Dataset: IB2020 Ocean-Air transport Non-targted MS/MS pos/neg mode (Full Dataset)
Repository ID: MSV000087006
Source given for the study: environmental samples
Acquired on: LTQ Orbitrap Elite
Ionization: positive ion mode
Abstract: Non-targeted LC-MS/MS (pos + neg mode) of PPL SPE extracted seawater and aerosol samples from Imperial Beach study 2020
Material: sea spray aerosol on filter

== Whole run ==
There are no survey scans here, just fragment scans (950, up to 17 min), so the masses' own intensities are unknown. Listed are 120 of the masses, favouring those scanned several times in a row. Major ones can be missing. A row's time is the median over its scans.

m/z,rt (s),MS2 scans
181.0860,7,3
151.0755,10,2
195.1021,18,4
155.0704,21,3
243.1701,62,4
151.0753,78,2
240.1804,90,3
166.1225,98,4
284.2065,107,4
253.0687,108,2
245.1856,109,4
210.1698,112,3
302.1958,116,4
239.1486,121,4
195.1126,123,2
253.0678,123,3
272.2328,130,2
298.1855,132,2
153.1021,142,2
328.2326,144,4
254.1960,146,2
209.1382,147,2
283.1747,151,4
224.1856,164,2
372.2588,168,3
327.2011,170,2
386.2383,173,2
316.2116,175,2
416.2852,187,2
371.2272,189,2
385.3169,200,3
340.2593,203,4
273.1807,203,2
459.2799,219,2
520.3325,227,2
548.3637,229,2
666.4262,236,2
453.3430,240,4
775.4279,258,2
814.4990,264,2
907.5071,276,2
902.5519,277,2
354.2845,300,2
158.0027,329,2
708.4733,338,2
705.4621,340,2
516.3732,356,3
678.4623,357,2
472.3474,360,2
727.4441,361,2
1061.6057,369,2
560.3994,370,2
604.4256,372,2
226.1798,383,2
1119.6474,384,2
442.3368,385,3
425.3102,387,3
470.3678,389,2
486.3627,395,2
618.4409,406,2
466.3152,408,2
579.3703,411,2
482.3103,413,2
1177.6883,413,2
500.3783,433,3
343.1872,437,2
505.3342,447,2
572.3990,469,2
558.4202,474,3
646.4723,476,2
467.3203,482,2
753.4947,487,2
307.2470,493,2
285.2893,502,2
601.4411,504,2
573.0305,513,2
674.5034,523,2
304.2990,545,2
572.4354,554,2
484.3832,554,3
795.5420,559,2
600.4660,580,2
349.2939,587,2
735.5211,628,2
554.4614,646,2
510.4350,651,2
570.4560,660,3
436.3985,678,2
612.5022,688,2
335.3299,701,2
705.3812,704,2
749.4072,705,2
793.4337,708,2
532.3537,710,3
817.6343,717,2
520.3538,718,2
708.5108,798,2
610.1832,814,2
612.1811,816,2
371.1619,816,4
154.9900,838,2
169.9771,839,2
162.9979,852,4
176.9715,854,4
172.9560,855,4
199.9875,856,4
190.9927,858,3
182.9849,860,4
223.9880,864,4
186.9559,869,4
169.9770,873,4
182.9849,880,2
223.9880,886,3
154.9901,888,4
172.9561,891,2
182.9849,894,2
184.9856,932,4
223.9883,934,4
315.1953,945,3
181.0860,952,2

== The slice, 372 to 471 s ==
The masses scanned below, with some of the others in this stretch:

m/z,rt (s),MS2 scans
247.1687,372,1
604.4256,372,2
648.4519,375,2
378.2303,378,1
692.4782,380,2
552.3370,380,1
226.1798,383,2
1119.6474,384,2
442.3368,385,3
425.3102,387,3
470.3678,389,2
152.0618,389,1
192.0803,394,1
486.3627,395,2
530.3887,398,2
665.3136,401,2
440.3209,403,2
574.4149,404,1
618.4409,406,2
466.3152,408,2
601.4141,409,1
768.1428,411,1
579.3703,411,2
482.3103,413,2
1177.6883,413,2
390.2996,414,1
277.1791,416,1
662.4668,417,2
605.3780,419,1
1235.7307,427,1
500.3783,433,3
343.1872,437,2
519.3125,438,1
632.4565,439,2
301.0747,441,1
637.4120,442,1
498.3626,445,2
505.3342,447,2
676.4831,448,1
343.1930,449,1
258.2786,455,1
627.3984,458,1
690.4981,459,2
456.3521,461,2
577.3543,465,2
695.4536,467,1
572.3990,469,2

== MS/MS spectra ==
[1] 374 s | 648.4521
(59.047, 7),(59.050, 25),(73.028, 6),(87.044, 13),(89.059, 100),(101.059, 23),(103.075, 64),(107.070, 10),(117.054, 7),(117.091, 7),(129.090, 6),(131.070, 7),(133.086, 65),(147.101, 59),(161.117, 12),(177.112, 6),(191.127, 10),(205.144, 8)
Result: C30H66NO13+; most likely C30H62O13 as [M+NH4]+. No structure assigned. Class: Organooxygen compounds.
Annotated peaks:
- m/z 59.050 C3H7O+
- m/z 73.028 C3H5O2+
- m/z 87.044 C4H7O2+
- m/z 89.059 C4H9O2+
- m/z 101.059 C5H9O2+
- m/z 103.075 C5H11O2+
- m/z 107.070 C4H11O3+
- m/z 117.054 C5H9O3+
- m/z 117.091 C6H13O2+
- m/z 129.090 C7H13O2+
- m/z 131.070 C6H11O3+
- m/z 133.086 C6H13O3+
- m/z 147.101 C7H15O3+
- m/z 161.117 C8H17O3+
- m/z 177.112 C8H17O4+
- m/z 191.127 C9H19O4+
- m/z 205.144 C10H21O4+

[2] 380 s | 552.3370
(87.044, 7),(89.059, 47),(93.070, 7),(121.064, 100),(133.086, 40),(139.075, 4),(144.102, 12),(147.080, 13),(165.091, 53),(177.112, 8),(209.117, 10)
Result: Likely OCCOCCOCCOCCOCCOCCOCCOCCOCCOCCOc1ccccc1 (C26H46O11, [M+NH4]+). Class: Phenol ethers.
Annotated peaks:
- m/z 87.044 C4H7O2+
- m/z 89.059 C4H9O2+
- m/z 93.070 C7H9+
- m/z 121.064 C8H9O+
- m/z 133.086 C6H13O3+
- m/z 139.075 C8H11O2+
- m/z 147.080 C10H11O+
- m/z 165.091 C10H13O2+
- m/z 177.112 C8H17O4+
- m/z 209.117 C12H17O3+
Candidates for C26H46O11 [M+NH4]+, with the chance of each:
- OCCOCCOCCOCCOCCOCCOCCOCCOCCOCCOc1ccccc1: 0.74
- other: 0.26

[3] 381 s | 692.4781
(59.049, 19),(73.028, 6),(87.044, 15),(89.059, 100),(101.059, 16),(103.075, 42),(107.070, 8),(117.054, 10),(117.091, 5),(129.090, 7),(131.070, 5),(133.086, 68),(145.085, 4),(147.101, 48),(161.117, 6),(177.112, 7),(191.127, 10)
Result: C32H70NO14+; most likely C32H66O14 as [M+NH4]+. No structure assigned. Class: Organooxygen compounds.
Annotated peaks:
- m/z 59.049 C3H7O+
- m/z 73.028 C3H5O2+
- m/z 87.044 C4H7O2+
- m/z 89.059 C4H9O2+
- m/z 101.059 C5H9O2+
- m/z 103.075 C5H11O2+
- m/z 107.070 C4H11O3+
- m/z 117.054 C5H9O3+
- m/z 117.091 C6H13O2+
- m/z 129.090 C7H13O2+
- m/z 131.070 C6H11O3+
- m/z 133.086 C6H13O3+
- m/z 145.085 C7H13O3+
- m/z 147.101 C7H15O3+
- m/z 161.117 C8H17O3+
- m/z 177.112 C8H17O4+
- m/z 191.127 C9H19O4+

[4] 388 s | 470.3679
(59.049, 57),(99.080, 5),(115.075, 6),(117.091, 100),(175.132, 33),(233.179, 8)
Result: C23H52NO8+; most likely C23H48O8 as [M+NH4]+. No structure assigned. Class: Organooxygen compounds.
Annotated peaks:
- m/z 59.049 C3H7O+
- m/z 99.080 C6H11O+
- m/z 115.075 C6H11O2+
- m/z 117.091 C6H13O2+
- m/z 175.132 C9H19O3+
Candidates for C23H48O8 [M+NH4]+, with the chance of each:
- CCOCC(C)OCC(C)OCC(C)OCC(C)OCC(C)OCC(C)OCC(C)O: 0.19
- CCOC(C)COC(C)COC(C)COC(C)COC(C)COC(C)COC(C)CO: 0.18
- other: 0.63

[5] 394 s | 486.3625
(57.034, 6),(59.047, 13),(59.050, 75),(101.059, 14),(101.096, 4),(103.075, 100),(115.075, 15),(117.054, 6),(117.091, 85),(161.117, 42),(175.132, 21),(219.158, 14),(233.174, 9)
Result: C23H52NO9+; most likely C23H48O9 as [M+NH4]+. No structure assigned.
Annotated peaks:
- m/z 57.034 C3H5O+
- m/z 59.050 C3H7O+
- m/z 101.059 C5H9O2+
- m/z 101.096 C6H13O+
- m/z 103.075 C5H11O2+
- m/z 115.075 C6H11O2+
- m/z 117.054 C5H9O3+
- m/z 117.091 C6H13O2+
- m/z 161.117 C8H17O3+
- m/z 175.132 C9H19O3+
- m/z 219.158 C11H23O4+
- m/z 233.174 C12H25O4+

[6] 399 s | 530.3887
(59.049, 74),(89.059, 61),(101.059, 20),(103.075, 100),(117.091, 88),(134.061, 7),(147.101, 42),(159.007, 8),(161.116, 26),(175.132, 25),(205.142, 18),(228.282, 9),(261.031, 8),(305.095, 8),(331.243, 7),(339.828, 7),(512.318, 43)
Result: C25H56NO10+; most likely C25H52O10 as [M+NH4]+. No structure assigned. Class: Organooxygen compounds.
Annotated peaks:
- m/z 59.049 C3H7O+
- m/z 89.059 C4H9O2+
- m/z 101.059 C5H9O2+
- m/z 103.075 C5H11O2+
- m/z 117.091 C6H13O2+
- m/z 147.101 C7H15O3+
- m/z 161.116 C8H17O3+
- m/z 175.132 C9H19O3+
Candidates for C25H52O10 [M+NH4]+, with the chance of each:
- CC(CO)OCC(C)OCC(C)OCC(C)OCC(C)OCC(C)OCC(C)OCCOCCO (in silico): 0.13
- other: 0.87

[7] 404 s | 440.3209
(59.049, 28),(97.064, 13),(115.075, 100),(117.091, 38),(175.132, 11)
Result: C21H46NO8+; most likely C21H42O8 as [M+NH4]+. No structure assigned. Class: Organooxygen compounds.
Annotated peaks:
- m/z 59.049 C3H7O+
- m/z 97.064 C6H9O+
- m/z 115.075 C6H11O2+
- m/z 117.091 C6H13O2+
- m/z 175.132 C9H19O3+
Candidates for C21H42O8 [M+NH4]+, with the chance of each:
- CC(O)COC(C)COC(C)COC(C)COC(C)COC(C)COCC1CO1 (in silico): 0.10
- CC(=O)COC(C)COC(C)COC(C)COC(C)COC(C)COC(C)CO (in silico): 0.03
- other: 0.87

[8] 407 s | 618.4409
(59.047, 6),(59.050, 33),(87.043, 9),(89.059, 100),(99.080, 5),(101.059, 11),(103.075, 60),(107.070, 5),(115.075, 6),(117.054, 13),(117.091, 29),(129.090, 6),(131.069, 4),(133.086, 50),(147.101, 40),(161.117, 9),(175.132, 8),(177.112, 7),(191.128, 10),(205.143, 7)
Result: C29H64NO12+; most likely C29H60O12 as [M+NH4]+. No structure assigned. Class: Organooxygen compounds.
Annotated peaks:
- m/z 59.050 C3H7O+
- m/z 87.043 C4H7O2+
- m/z 89.059 C4H9O2+
- m/z 99.080 C6H11O+
- m/z 101.059 C5H9O2+
- m/z 103.075 C5H11O2+
- m/z 107.070 C4H11O3+
- m/z 115.075 C6H11O2+
- m/z 117.054 C5H9O3+
- m/z 117.091 C6H13O2+
- m/z 129.090 C7H13O2+
- m/z 131.069 C6H11O3+
- m/z 133.086 C6H13O3+
- m/z 147.101 C7H15O3+
- m/z 161.117 C8H17O3+
- m/z 175.132 C9H19O3+
- m/z 177.112 C8H17O4+
- m/z 191.128 C9H19O4+
- m/z 205.143 C10H21O4+

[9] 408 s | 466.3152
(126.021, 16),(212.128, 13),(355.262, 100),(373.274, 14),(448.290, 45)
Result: The ion is C26H44NO6+. Class: Steroids and steroid derivatives.
Annotated peaks:
- m/z 212.128 C11H18NO3+
- m/z 355.262 C24H35O2+
- m/z 373.274 C24H37O3+ (loss of C2H7NO3)
Candidates, with the chance of each:
- CC(CCC(=O)O)C1CCC2C3C(O)CC4CC(OC(=O)CN)CCC4(C)C3CC(O)C12C as [M+H]+: 0.26
- CCCC(C)C1CCC2C3CCC4CC(O)(OC(=O)CN)C(=O)C(O)(O)C4(C)C3CCC12C as [M+H]+: 0.11
- CCCC(C)C1CCC2C3CCC4CC(O)(O)C(=O)C(O)(NCC(=O)O)C4(C)C3CCC12C as [M+H]+: 0.08
- CNC(=O)OC1CCC2(C)C(C1)CC(O)C1C2CC(O)C2(C)C(C(C)CCC(=O)O)CCC12 as [M+H]+: 0.07
- CC(CCC(=O)OC1=CO1)C1CCC2C3C(O)CC4CC(O)CCC4(C)C3CC(O)C12C as [M+NH4]+: 0.04
- other: 0.44

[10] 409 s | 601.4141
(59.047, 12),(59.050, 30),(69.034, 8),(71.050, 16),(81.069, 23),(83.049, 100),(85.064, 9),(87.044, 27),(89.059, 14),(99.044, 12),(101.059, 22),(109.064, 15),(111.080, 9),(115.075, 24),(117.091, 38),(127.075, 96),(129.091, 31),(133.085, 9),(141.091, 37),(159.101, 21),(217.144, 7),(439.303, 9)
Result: C29H61O12+; most likely C29H60O12 as [M+H]+. No structure assigned.
Annotated peaks:
- m/z 59.050 C3H7O+
- m/z 69.034 C4H5O+
- m/z 71.050 C4H7O+
- m/z 81.069 C6H9+
- m/z 83.049 C5H7O+
- m/z 85.064 C5H9O+
- m/z 87.044 C4H7O2+
- m/z 89.059 C4H9O2+
- m/z 99.044 C5H7O2+
- m/z 101.059 C5H9O2+
- m/z 109.064 C7H9O+
- m/z 111.080 C7H11O+
- m/z 115.075 C6H11O2+
- m/z 117.091 C6H13O2+
- m/z 127.075 C7H11O2+
- m/z 129.091 C7H13O2+
- m/z 133.085 C6H13O3+
- m/z 141.091 C8H13O2+
- m/z 159.101 C8H15O3+

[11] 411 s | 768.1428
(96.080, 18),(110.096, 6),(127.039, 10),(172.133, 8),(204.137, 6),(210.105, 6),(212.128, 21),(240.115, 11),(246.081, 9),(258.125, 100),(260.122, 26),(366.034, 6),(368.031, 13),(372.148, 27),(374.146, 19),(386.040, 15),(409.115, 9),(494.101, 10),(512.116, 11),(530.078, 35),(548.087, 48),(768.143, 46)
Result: Fragments with one fitting formula: 172.133 C9H18NO2+, 127.039 C6H7O3+, 110.096 C7H12N+, 96.080 C6H10N+.

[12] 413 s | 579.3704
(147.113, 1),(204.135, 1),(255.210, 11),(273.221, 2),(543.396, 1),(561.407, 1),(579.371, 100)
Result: C27H56NaO11+; most likely C27H56O11 as [M+Na]+. No structure assigned. Class: Organooxygen compounds. This ion alone may not settle the call.
Annotated peaks:
- m/z 255.210 C19H27+
- m/z 273.221 C19H29O+
- m/z 579.371 C27H56NaO11+ precursor

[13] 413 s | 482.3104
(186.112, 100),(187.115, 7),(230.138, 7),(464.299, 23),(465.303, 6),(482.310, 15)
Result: The ion is C26H44NO7+.
Annotated peaks:
- m/z 186.112 C9H16NO3+
- m/z 230.138 C11H20NO4+
- m/z 464.299 C26H42NO6+ (loss of H2O)
- m/z 482.310 C26H44NO7+ precursor

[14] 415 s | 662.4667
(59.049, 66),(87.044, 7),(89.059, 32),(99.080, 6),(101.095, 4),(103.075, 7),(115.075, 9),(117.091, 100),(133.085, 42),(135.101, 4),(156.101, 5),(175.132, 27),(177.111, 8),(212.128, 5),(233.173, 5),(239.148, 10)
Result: C31H68NO13+; most likely C31H64O13 as [M+NH4]+. No structure assigned. Class: Organooxygen compounds.
Annotated peaks:
- m/z 59.049 C3H7O+
- m/z 87.044 C4H7O2+
- m/z 89.059 C4H9O2+
- m/z 99.080 C6H11O+
- m/z 101.095 C6H13O+
- m/z 103.075 C5H11O2+
- m/z 115.075 C6H11O2+
- m/z 117.091 C6H13O2+
- m/z 133.085 C6H13O3+
- m/z 135.101 C6H15O3+
- m/z 156.101 C8H14NO2+
- m/z 175.132 C9H19O3+
- m/z 177.111 C8H17O4+
- m/z 212.128 C11H18NO3+
- m/z 233.173 C12H25O4+
- m/z 239.148 C10H23O6+
Candidates for C31H64O13 [M+NH4]+, with the chance of each:
- CC(CO)OCC(C)OCC(C)OCC(C)OCC(C)OCC(C)OCC(C)OCCOCCOCCOCCOCCO (in silico): 0.17
- other: 0.83

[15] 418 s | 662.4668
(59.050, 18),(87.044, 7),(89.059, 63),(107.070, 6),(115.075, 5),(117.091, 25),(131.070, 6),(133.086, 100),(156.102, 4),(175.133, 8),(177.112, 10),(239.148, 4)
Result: C31H68NO13+; most likely C31H64O13 as [M+NH4]+. No structure assigned.
Annotated peaks:
- m/z 59.050 C3H7O+
- m/z 87.044 C4H7O2+
- m/z 89.059 C4H9O2+
- m/z 107.070 C4H11O3+
- m/z 115.075 C6H11O2+
- m/z 117.091 C6H13O2+
- m/z 131.070 C6H11O3+
- m/z 133.086 C6H13O3+
- m/z 156.102 C8H14NO2+
- m/z 175.133 C9H19O3+
- m/z 177.112 C8H17O4+
- m/z 239.148 C10H23O6+
Candidates for C31H64O13 [M+NH4]+, with the chance of each:
- CCCCCCCOCCOCCOCCOCCOCCOCCOCCOCCOCCOCCOCCOCCO: 0.14
- CC(CO)OCC(C)OCC(C)OCC(C)OCC(C)OCC(C)OCC(C)OCCOCCOCCOCCOCCO (in silico): 0.07
- other: 0.79

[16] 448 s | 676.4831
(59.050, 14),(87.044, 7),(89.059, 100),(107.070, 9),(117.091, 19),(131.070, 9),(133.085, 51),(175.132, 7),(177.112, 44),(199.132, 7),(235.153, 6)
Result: C32H70NO13+; most likely C32H66O13 as [M+NH4]+. No structure assigned. Class: Organooxygen compounds.
Annotated peaks:
- m/z 59.050 C3H7O+
- m/z 87.044 C4H7O2+
- m/z 89.059 C4H9O2+
- m/z 107.070 C4H11O3+
- m/z 117.091 C6H13O2+
- m/z 131.070 C6H11O3+
- m/z 133.085 C6H13O3+
- m/z 175.132 C9H19O3+
- m/z 177.112 C8H17O4+
- m/z 199.132 C11H19O3+
- m/z 235.153 C11H23O5+
Candidates for C32H66O13 [M+NH4]+, with the chance of each:
- CCCCCCCCOCCOCCOCCOCCOCCOCCOCCOCCOCCOCCOCCOCCO: 0.52
- other: 0.48

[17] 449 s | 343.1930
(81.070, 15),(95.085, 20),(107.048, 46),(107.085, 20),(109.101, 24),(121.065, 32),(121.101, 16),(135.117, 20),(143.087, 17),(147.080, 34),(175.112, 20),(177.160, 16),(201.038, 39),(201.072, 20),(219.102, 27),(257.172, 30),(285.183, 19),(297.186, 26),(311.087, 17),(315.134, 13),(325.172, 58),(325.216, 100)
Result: Fragments with one fitting formula: 135.117 C10H15+, 121.101 C9H13+, 121.065 C8H9O+, 109.101 C8H13+, 107.085 C8H11+, 95.085 C7H11+, 81.070 C6H9+.

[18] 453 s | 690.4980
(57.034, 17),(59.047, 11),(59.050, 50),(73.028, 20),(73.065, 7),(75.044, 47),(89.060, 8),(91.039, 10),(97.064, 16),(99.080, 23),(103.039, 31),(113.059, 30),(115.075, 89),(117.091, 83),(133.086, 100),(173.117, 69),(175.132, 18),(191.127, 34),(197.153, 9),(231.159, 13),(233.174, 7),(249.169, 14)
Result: C33H72NO13+; most likely C33H68O13 as [M+NH4]+. No structure assigned.
Annotated peaks:
- m/z 57.034 C3H5O+
- m/z 59.050 C3H7O+
- m/z 73.028 C3H5O2+
- m/z 73.065 C4H9O+
- m/z 75.044 C3H7O2+
- m/z 89.060 C4H9O2+
- m/z 91.039 C3H7O3+
- m/z 97.064 C6H9O+
- m/z 99.080 C6H11O+
- m/z 103.039 C4H7O3+
- m/z 113.059 C6H9O2+
- m/z 115.075 C6H11O2+
- m/z 117.091 C6H13O2+
- m/z 133.086 C6H13O3+
- m/z 173.117 C9H17O3+
- m/z 175.132 C9H19O3+
- m/z 191.127 C9H19O4+
- m/z 197.153 C12H21O2+
- m/z 231.159 C12H23O4+
- m/z 233.174 C12H25O4+
- m/z 249.169 C12H25O5+

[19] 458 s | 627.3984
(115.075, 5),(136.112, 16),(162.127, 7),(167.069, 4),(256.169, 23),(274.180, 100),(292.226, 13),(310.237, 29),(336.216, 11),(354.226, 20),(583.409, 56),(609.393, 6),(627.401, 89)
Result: C36H55N2O7+; most likely C36H54N2O7 as [M+H]+. No structure assigned.
Annotated peaks:
- m/z 115.075 C6H11O2+
- m/z 136.112 C9H14N+
- m/z 162.127 C11H16N+
- m/z 167.069 C9H11O3+
- m/z 256.169 C17H22NO+
- m/z 274.180 C17H24NO2+
- m/z 292.226 C18H30NO2+
- m/z 310.237 C18H32NO3+
- m/z 336.216 C19H30NO4+
- m/z 354.226 C19H32NO5+
- m/z 583.409 C35H55N2O5+ (loss of CO2)
- m/z 627.401 C36H55N2O7+ precursor

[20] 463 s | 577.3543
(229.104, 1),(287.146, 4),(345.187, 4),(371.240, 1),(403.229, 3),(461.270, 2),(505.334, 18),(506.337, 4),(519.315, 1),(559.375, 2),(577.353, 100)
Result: C27H54NaO11+; most likely C27H54O11 as [M+Na]+. No structure assigned.
Annotated peaks:
- m/z 229.104 C9H18NaO5+
- m/z 287.146 C12H24NaO6+
- m/z 345.187 C15H30NaO7+
- m/z 371.240 C18H36NaO6+
- m/z 403.229 C18H36NaO8+
- m/z 461.270 C21H42NaO9+
- m/z 577.353 C27H54NaO11+ precursor
Candidates for C27H54O11 [M+Na]+, with the chance of each:
- CC(O)COC(C)COC(C)COC(C)COC(C)COC(C)COC(C)COC(C)COCCC(=O)O: 0.25
- CC(CO)OCC(C)OCC(C)OCC(C)OCC(C)OCC(C)OCC(C)OCC(C)OCCC(=O)O (in silico): 0.05
- other: 0.70

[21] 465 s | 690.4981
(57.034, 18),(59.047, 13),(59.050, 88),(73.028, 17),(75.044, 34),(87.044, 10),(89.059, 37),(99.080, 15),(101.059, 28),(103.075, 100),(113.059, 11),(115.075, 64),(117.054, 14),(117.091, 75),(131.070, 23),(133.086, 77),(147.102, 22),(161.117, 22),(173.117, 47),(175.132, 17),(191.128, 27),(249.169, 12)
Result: C33H72NO13+; most likely C33H68O13 as [M+NH4]+. No structure assigned.
Annotated peaks:
- m/z 57.034 C3H5O+
- m/z 59.050 C3H7O+
- m/z 73.028 C3H5O2+
- m/z 75.044 C3H7O2+
- m/z 87.044 C4H7O2+
- m/z 89.059 C4H9O2+
- m/z 99.080 C6H11O+
- m/z 101.059 C5H9O2+
- m/z 103.075 C5H11O2+
- m/z 113.059 C6H9O2+
- m/z 115.075 C6H11O2+
- m/z 117.054 C5H9O3+
- m/z 117.091 C6H13O2+
- m/z 131.070 C6H11O3+
- m/z 133.086 C6H13O3+
- m/z 147.102 C7H15O3+
- m/z 161.117 C8H17O3+
- m/z 173.117 C9H17O3+
- m/z 175.132 C9H19O3+
- m/z 191.128 C9H19O4+
- m/z 249.169 C12H25O5+

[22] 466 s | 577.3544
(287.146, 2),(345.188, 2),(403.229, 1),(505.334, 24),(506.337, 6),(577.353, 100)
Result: C27H54NaO11+; most likely C27H54O11 as [M+Na]+. No structure assigned.
Annotated peaks:
- m/z 287.146 C12H24NaO6+
- m/z 345.188 C15H30NaO7+
- m/z 403.229 C18H36NaO8+
- m/z 505.334 C24H50NaO9+ (loss of C3H4O2)
- m/z 577.353 C27H54NaO11+ precursor
Candidates for C27H54O11 [M+Na]+, with the chance of each:
- CC(O)COC(C)COC(C)COC(C)COC(C)COC(C)COC(C)COC(C)COCCC(=O)O: 0.29
- CCCCCCCCOCCOCCOCCOCCOCCOCCOCCOCCOCCC(=O)O: 0.27
- other: 0.44

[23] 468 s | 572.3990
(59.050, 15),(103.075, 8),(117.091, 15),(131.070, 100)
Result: Elutes with scan 20, and the two masses fit one molecule, C27H54O11, as [M+Na]+ there and [M+NH4]+ here. So this ion is probably C27H58NO11+.
Annotated peaks:
- m/z 59.050 C3H7O+
- m/z 103.075 C5H11O2+
- m/z 117.091 C6H13O2+
- m/z 131.070 C6H11O3+
Candidates for C27H54O11 [M+NH4]+, with the chance of each:
- CC(O)COC(C)COC(C)COC(C)COC(C)COC(C)COC(C)COC(C)COC(C)C(=O)O (in silico): 0.21
- CC(O)COC(C)COC(C)COC(C)C(=O)OC(C)COC(C)COC(C)COC(C)COC(C)CO: 0.06
- CC(O)COC(C)COC(C)COC(C)COC(C)COC(C)COC(C)COC(C)COCCC(=O)O: 0.04
- other: 0.69

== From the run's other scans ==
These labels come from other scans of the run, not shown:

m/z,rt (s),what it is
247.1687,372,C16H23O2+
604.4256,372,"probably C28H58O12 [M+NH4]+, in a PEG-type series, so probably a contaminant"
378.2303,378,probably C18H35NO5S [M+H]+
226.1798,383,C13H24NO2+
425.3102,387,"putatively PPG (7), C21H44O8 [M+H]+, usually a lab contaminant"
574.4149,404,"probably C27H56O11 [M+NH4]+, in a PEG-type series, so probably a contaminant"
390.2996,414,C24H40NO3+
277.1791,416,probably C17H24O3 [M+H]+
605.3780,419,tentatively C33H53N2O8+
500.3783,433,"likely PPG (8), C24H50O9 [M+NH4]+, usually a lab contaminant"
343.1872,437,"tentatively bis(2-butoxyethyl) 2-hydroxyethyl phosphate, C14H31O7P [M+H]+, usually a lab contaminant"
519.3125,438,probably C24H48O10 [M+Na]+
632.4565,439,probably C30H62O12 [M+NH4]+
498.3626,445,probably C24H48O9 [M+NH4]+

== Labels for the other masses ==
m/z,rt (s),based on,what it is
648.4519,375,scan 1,"probably C30H62O13 [M+NH4]+, in a PEG-type series, so probably a contaminant"
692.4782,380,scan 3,"probably C32H66O14 [M+NH4]+, in a PEG-type series, so probably a contaminant"
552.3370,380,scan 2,"likely OCCOCCOCCOCCOCCOCCOCCOCCOCCOCCOc1ccccc1, C26H46O11 [M+NH4]+, usually a lab contaminant"
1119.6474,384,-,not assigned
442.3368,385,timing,"probably [M+NH4]+ of the molecule that gives 425.3102 (putatively PPG (7)), usually a lab contaminant"
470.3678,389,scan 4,probably C23H48O8 [M+NH4]+
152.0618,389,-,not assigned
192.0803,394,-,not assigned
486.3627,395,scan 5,"probably C23H48O9 [M+NH4]+, in a PEG-type series, so probably a contaminant"
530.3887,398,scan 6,"probably C25H52O10 [M+NH4]+, in a PEG-type series, so probably a contaminant"
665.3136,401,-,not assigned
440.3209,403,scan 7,probably C21H42O8 [M+NH4]+
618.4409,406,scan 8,"probably C29H60O12 [M+NH4]+, in a PEG-type series, so probably a contaminant"
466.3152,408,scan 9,C26H44NO6+
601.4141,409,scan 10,probably C29H60O12 [M+H]+
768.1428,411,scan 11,not assigned
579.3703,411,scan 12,probably C27H56O11 [M+Na]+
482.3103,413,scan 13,C26H44NO7+
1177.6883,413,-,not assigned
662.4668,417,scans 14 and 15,"probably C31H64O13 [M+NH4]+, in a PEG-type series, so probably a contaminant"
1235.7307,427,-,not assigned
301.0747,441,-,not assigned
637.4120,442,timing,probably [M+Na]+ of the molecule that gives 632.4565 (C30H62O12)
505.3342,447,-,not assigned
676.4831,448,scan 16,probably C32H66O13 [M+NH4]+
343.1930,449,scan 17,not assigned
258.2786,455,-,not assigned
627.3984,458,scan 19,probably C36H54N2O7 [M+H]+
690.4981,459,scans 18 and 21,probably C33H68O13 [M+NH4]+
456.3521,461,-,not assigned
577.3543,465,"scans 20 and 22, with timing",probably [M+Na]+ of the molecule that gives 572.3990 (C27H54O11)
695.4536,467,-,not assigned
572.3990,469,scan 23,probably C27H54O11 [M+NH4]+

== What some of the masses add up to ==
- At 387 s, 2 masses probably come from one molecule, putatively PPG (7) (C21H44O8), usually a lab contaminant: 425.3102 [M+H]+ and 442.3368 [M+NH4]+.
- At 439 s, 2 masses probably come from one molecule, C30H62O12: 632.4565 [M+NH4]+ and 637.4120 [M+Na]+.
- At 469 s, 2 masses probably come from one molecule, C27H54O11: 572.3990 [M+NH4]+ and 577.3543 [M+Na]+.